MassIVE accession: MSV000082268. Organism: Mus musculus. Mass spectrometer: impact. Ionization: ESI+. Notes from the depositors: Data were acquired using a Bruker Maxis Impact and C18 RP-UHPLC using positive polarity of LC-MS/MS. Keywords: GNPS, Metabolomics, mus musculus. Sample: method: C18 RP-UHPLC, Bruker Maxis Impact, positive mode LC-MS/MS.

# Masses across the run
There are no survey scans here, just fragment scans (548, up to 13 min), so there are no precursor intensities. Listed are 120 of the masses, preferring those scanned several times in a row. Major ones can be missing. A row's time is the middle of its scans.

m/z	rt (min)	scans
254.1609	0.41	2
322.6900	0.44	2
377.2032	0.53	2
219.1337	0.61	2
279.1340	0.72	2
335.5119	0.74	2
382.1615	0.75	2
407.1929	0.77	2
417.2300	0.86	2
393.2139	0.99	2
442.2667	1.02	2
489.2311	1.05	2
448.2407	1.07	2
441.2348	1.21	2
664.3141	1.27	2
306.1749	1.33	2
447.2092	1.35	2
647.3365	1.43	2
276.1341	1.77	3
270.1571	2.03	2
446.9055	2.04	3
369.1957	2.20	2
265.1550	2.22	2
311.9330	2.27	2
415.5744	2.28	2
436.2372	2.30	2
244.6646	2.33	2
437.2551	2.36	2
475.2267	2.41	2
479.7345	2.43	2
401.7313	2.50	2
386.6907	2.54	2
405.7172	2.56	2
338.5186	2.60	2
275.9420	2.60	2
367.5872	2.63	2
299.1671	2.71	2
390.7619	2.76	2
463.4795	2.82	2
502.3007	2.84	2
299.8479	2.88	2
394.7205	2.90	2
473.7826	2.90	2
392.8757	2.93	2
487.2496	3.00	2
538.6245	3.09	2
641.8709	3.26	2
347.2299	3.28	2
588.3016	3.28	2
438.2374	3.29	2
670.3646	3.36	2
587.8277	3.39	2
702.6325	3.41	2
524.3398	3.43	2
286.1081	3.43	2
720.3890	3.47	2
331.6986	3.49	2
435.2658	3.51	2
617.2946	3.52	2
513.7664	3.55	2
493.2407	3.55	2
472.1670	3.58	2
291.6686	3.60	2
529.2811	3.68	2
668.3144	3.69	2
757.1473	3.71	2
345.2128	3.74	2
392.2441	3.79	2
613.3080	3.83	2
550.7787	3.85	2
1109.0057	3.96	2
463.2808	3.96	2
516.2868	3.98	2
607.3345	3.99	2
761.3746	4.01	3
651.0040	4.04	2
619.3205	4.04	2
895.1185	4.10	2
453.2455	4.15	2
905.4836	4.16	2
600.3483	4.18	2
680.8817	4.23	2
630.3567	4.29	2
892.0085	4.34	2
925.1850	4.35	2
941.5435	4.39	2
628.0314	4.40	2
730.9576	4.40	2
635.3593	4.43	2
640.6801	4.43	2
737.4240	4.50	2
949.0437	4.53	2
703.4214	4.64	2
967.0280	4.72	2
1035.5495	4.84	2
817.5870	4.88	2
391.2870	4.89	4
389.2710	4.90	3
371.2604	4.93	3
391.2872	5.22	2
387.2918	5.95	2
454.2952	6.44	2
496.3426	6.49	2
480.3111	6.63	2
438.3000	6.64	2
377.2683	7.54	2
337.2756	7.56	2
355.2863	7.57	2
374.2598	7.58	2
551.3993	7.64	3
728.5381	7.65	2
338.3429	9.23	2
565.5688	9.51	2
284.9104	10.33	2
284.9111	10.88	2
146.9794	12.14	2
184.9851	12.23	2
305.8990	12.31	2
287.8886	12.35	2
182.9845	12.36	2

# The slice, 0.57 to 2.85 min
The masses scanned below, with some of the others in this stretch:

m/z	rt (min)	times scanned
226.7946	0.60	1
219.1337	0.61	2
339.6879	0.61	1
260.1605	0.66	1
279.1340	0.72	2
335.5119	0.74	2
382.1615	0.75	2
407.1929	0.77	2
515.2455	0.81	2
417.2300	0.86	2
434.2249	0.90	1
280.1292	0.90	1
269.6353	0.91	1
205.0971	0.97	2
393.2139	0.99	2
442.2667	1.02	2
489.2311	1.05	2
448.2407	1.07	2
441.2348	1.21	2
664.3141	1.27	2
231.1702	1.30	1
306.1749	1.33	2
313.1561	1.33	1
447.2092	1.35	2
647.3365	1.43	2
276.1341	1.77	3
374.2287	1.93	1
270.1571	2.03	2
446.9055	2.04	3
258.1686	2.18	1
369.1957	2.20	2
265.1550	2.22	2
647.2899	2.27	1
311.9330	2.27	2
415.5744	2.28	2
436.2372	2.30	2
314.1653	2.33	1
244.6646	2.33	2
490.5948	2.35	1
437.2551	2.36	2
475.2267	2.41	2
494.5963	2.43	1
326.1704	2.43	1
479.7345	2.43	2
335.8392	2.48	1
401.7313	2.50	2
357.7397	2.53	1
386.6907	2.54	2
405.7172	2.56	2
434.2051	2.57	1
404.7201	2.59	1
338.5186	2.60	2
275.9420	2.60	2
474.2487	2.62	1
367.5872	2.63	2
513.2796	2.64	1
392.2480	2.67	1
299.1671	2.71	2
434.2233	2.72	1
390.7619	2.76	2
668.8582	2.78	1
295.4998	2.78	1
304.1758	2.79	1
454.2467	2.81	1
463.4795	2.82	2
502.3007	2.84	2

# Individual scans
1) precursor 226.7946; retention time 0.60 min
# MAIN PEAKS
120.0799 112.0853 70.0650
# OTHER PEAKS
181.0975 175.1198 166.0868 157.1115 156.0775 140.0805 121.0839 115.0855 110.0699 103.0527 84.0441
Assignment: No confident match or formula.

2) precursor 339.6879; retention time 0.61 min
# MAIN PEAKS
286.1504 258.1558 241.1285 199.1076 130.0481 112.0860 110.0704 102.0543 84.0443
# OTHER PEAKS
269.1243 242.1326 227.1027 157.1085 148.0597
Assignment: Low-mass fragments fit 102.0543 C4H8NO2+, 84.0443 C4H6NO+.

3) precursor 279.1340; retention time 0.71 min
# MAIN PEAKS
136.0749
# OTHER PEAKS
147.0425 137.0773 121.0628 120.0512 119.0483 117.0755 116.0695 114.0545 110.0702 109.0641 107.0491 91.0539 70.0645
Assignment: [M+H]+ of tyrosyl-proline (C14H18N2O4); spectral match. NC(Cc1ccc(O)cc1)C(=O)N1CCCC1C(=O)O No standard was run, so an isomer is possible. Class: Organic acids and derivatives > Carboxylic acids and derivatives.
Assigned peaks:
m/z 70.0645 C4H8N+ pyrrolinium (proline/pyrrolidine immonium)
m/z 91.0539 C7H7+ benzyl/tropylium
m/z 114.0545 C5H8NO2+
m/z 116.0695 C5H10NO2+
m/z 119.0483 C8H7O+
m/z 136.0749 C8H10NO+ tyrosine immonium

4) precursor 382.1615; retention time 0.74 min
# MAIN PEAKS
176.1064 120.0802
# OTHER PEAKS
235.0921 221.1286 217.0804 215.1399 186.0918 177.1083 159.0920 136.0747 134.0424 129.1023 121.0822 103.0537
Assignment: Tentatively Phe-Thr-Asp, CC(O)C(NC(=O)C(N)Cc1ccccc1)C(=O)NC(CC(=O)O)C(=O)O or a related isomer (C17H23N3O7, [M+H]+). (p = 0.64). Class: Polypeptides.
Assigned peaks:
m/z 103.0537 C8H7+
m/z 136.0747 C8H10NO+
m/z 159.0920 C10H11N2+
m/z 176.1064 C11H14NO+
m/z 186.0918 C12H12NO+
m/z 215.1399 C10H19N2O3+
m/z 217.0804 C8H13N2O5+
m/z 221.1286 C12H17N2O2+
m/z 235.0921 C8H15N2O6+

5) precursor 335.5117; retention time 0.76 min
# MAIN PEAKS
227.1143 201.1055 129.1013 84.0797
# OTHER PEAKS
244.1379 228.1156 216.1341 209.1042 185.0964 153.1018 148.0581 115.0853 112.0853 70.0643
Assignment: Low-mass fragments fit 115.0853 C5H11N2O+, 84.0797 C5H10N+, 70.0643 C4H8N+.

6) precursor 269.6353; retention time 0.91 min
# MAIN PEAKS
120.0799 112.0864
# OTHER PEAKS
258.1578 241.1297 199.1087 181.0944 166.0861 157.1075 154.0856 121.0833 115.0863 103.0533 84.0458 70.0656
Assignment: Not annotated.

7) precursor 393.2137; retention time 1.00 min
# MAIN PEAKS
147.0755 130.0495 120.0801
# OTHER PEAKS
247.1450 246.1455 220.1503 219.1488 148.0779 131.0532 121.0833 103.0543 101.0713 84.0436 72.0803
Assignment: Tentatively Val-Phe-Gln, CC(C)C(N)C(=O)NC(Cc1ccccc1)C(=O)NC(CCC(N)=O)C(=O)O or a related isomer (C19H28N4O5, [M+H]+). (p = 0.68). Class: Polypeptides.
Assigned peaks:
m/z 72.0803 C4H10N+
m/z 84.0436 C4H6NO+
m/z 130.0495 C5H8NO3+
m/z 147.0755 C5H11N2O3+
m/z 219.1488 C13H19N2O+
m/z 246.1455 C10H20N3O4+

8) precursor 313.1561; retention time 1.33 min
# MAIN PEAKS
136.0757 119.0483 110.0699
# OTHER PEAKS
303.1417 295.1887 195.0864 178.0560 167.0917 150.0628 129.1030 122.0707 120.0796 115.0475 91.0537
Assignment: C18H21N2O3+; most likely C18H20N2O3 as [M+H]+. No structure assigned. (p = 0.76).
Assigned peaks:
m/z 91.0537 C7H7+
m/z 119.0483 C8H7O+
m/z 136.0757 C8H10NO+

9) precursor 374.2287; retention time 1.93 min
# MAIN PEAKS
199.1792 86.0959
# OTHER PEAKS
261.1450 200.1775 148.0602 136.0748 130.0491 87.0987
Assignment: Best ion formula, uncertain: C17H32N3O6+. A better scan would help confirm this. (p = 0.73).
Assigned peaks:
m/z 86.0959 C5H12N+
m/z 130.0491 C5H8NO3+
m/z 136.0748 C8H10NO+
m/z 148.0602 C5H10NO4+
m/z 199.1792 C11H23N2O+
m/z 261.1450 C11H21N2O5+
Chance of each structure for C17H31N3O6 [M+H]+:
Leu-Leu-Glu, CC(C)CC(N)C(=O)NC(CC(C)C)C(=O)NC(CCC(=O)O)C(=O)O 0.06
Leu-Ile-Glu, CCC(C)C(NC(=O)C(N)CC(C)C)C(=O)NC(CCC(=O)O)C(=O)O 0.04
Ile-Leu-Glu, CCC(C)C(N)C(=O)NC(CC(C)C)C(=O)NC(CCC(=O)O)C(=O)O 0.03
Ile-Ile-Glu, CCC(C)C(N)C(=O)NC(C(=O)NC(CCC(=O)O)C(=O)O)C(C)CC 0.03
something else 0.84

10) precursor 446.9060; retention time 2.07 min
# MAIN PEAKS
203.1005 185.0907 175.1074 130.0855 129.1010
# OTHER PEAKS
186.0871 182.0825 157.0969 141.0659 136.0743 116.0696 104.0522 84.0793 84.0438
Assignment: Low-mass fragments fit 116.0696 C5H10NO2+, 84.0438 C4H6NO+.

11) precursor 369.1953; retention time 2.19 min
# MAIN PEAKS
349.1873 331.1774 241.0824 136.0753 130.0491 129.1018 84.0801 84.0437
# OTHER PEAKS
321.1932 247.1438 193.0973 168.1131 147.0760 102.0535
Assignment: Losses from the precursor: HF to 349.1873. Low-mass fragments fit 84.0801 C5H10N+, 84.0437 C4H6NO+. Tentative formulas, best first: C20H25N4O3+, score 0.10.

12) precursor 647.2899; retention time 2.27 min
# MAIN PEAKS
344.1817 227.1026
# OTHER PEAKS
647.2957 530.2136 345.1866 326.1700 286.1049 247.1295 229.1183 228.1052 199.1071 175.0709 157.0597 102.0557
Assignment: Low-mass fragments fit 102.0557 C4H8NO2+. Tentative formulas, best first: C38H39N4O6+, score 0.11.

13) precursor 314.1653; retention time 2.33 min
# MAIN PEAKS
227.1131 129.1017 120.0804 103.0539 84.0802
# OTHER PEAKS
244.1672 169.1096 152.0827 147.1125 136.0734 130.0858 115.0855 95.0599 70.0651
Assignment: Low-mass fragments fit 115.0855 C5H11N2O+, 103.0539 C8H7+, 95.0599 C5H7N2+, 84.0802 C5H10N+, 70.0651 C4H8N+.

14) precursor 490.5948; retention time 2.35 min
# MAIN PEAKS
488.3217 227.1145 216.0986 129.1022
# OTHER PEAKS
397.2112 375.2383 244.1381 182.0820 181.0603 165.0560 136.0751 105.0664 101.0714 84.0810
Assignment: Low-mass fragments fit 101.0714 C4H9N2O+, 84.0810 C5H10N+.

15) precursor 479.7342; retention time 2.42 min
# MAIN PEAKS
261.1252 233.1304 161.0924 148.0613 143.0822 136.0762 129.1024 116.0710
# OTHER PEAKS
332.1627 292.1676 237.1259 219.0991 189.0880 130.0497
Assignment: Low-mass fragments fit 136.0762 C8H10NO+, 130.0497 C5H8NO3+, 116.0710 C5H10NO2+.

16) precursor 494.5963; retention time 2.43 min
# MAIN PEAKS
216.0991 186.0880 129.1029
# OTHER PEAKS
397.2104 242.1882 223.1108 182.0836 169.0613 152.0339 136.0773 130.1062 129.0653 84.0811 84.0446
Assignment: Low-mass fragments fit 129.0653 C5H9N2O2+, 84.0811 C5H10N+, 84.0446 C4H6NO+.

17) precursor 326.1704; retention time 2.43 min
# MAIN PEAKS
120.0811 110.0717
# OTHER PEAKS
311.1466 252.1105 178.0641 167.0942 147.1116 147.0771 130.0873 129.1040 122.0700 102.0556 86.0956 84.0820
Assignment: Low-mass fragments fit 147.1116 C6H15N2O2+, 102.0556 C4H8NO2+, 86.0956 C5H12N+.

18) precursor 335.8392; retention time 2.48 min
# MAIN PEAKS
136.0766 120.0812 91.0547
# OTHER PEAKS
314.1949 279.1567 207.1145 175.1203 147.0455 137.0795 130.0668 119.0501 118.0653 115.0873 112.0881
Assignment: Low-mass fragments fit 118.0653 C8H8N+, 115.0873 C5H11N2O+, 91.0547 C7H7+.

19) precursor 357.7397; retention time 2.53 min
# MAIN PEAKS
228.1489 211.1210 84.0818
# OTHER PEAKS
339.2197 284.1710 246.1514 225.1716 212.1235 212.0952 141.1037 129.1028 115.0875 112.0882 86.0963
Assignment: Low-mass fragments fit 115.0875 C5H11N2O+, 86.0963 C5H12N+, 84.0818 C5H10N+.

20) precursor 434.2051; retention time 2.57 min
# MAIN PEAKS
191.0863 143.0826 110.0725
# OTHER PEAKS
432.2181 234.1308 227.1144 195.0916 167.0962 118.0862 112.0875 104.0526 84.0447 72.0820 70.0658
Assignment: Low-mass fragments fit 118.0862 C5H12NO2+, 84.0447 C4H6NO+, 70.0658 C4H8N+.

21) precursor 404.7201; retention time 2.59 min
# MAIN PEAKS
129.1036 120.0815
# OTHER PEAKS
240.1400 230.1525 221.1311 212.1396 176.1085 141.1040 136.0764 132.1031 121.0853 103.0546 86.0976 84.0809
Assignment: Low-mass fragments fit 136.0764 C8H10NO+, 103.0546 C8H7+, 84.0809 C5H10N+.

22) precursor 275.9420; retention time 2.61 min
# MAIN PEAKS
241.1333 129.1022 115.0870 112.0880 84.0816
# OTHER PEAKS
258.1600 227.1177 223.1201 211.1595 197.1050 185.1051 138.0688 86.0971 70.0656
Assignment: Low-mass fragments fit 70.0656 C4H8N+.

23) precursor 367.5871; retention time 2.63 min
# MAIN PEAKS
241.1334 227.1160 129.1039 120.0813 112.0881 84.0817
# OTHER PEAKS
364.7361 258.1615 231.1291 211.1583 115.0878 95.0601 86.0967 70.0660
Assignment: Low-mass fragments fit 95.0601 C5H7N2+, 86.0967 C5H12N+, 84.0817 C5H10N+, 70.0660 C4H8N+.

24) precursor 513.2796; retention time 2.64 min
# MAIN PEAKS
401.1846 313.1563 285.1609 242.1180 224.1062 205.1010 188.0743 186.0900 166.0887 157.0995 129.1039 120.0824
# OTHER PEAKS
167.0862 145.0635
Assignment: Unassigned.

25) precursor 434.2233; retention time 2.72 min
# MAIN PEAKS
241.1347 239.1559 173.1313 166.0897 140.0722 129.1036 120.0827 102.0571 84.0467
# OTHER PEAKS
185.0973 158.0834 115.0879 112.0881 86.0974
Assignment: Low-mass fragments fit 86.0974 C5H12N+.

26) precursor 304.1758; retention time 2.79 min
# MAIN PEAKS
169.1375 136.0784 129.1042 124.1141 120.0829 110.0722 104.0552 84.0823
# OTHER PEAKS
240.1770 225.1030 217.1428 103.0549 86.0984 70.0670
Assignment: Best ion formula, uncertain: C14H26NO6+. This spectrum alone may not be enough to confirm it. Much of the strong signal is not assigned to this ion.

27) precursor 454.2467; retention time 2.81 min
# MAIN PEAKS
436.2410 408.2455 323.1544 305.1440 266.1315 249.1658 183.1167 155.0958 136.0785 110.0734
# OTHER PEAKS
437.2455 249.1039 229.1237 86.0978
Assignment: No annotation.

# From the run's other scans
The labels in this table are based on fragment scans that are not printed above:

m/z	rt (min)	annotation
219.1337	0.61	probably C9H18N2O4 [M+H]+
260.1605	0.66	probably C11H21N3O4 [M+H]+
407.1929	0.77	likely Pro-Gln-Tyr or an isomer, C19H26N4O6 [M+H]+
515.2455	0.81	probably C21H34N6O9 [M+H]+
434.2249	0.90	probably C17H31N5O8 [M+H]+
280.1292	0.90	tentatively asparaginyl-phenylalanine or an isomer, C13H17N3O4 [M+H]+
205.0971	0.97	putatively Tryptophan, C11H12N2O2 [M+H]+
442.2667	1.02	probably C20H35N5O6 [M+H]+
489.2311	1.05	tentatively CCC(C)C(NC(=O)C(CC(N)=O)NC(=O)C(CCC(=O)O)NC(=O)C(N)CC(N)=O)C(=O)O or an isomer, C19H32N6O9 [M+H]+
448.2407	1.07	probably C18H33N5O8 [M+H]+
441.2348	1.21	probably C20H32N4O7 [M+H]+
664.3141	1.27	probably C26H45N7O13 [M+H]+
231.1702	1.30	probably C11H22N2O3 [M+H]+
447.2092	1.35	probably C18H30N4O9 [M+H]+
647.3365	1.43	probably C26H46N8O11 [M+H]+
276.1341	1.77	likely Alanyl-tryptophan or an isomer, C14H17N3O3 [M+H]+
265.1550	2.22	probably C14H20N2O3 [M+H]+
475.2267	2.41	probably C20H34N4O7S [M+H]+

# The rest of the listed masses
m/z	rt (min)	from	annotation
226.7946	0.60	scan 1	unknown
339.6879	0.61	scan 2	unknown
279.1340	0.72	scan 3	putatively tyrosyl-proline, C14H18N2O4 [M+H]+
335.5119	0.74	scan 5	unknown
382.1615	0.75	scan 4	tentatively Phe-Thr-Asp or an isomer, C17H23N3O7 [M+H]+
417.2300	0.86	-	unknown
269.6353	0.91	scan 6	unknown
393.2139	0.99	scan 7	tentatively Val-Phe-Gln or an isomer, C19H28N4O5 [M+H]+
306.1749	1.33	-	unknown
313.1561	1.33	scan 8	probably C18H20N2O3 [M+H]+
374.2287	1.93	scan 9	tentatively C17H32N3O6+
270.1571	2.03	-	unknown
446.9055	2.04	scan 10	unknown
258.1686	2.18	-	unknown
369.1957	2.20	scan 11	unknown
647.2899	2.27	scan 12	unknown
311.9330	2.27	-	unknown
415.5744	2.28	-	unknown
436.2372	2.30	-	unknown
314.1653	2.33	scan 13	unknown
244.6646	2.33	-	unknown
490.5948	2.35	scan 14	unknown
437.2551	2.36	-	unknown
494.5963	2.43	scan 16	unknown
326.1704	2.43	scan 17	unknown
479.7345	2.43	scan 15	unknown
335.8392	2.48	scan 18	unknown
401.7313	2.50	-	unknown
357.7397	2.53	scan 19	unknown
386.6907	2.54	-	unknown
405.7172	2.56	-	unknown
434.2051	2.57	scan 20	unknown
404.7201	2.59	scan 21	unknown
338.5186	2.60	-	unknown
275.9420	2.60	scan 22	unknown
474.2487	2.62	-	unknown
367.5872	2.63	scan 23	unknown
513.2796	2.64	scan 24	unknown
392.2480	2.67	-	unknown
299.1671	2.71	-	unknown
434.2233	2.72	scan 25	unknown
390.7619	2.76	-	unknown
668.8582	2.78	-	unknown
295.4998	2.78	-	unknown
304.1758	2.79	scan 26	tentatively C14H26NO6+ (the spectrum may be mixed)
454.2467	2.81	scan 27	unknown
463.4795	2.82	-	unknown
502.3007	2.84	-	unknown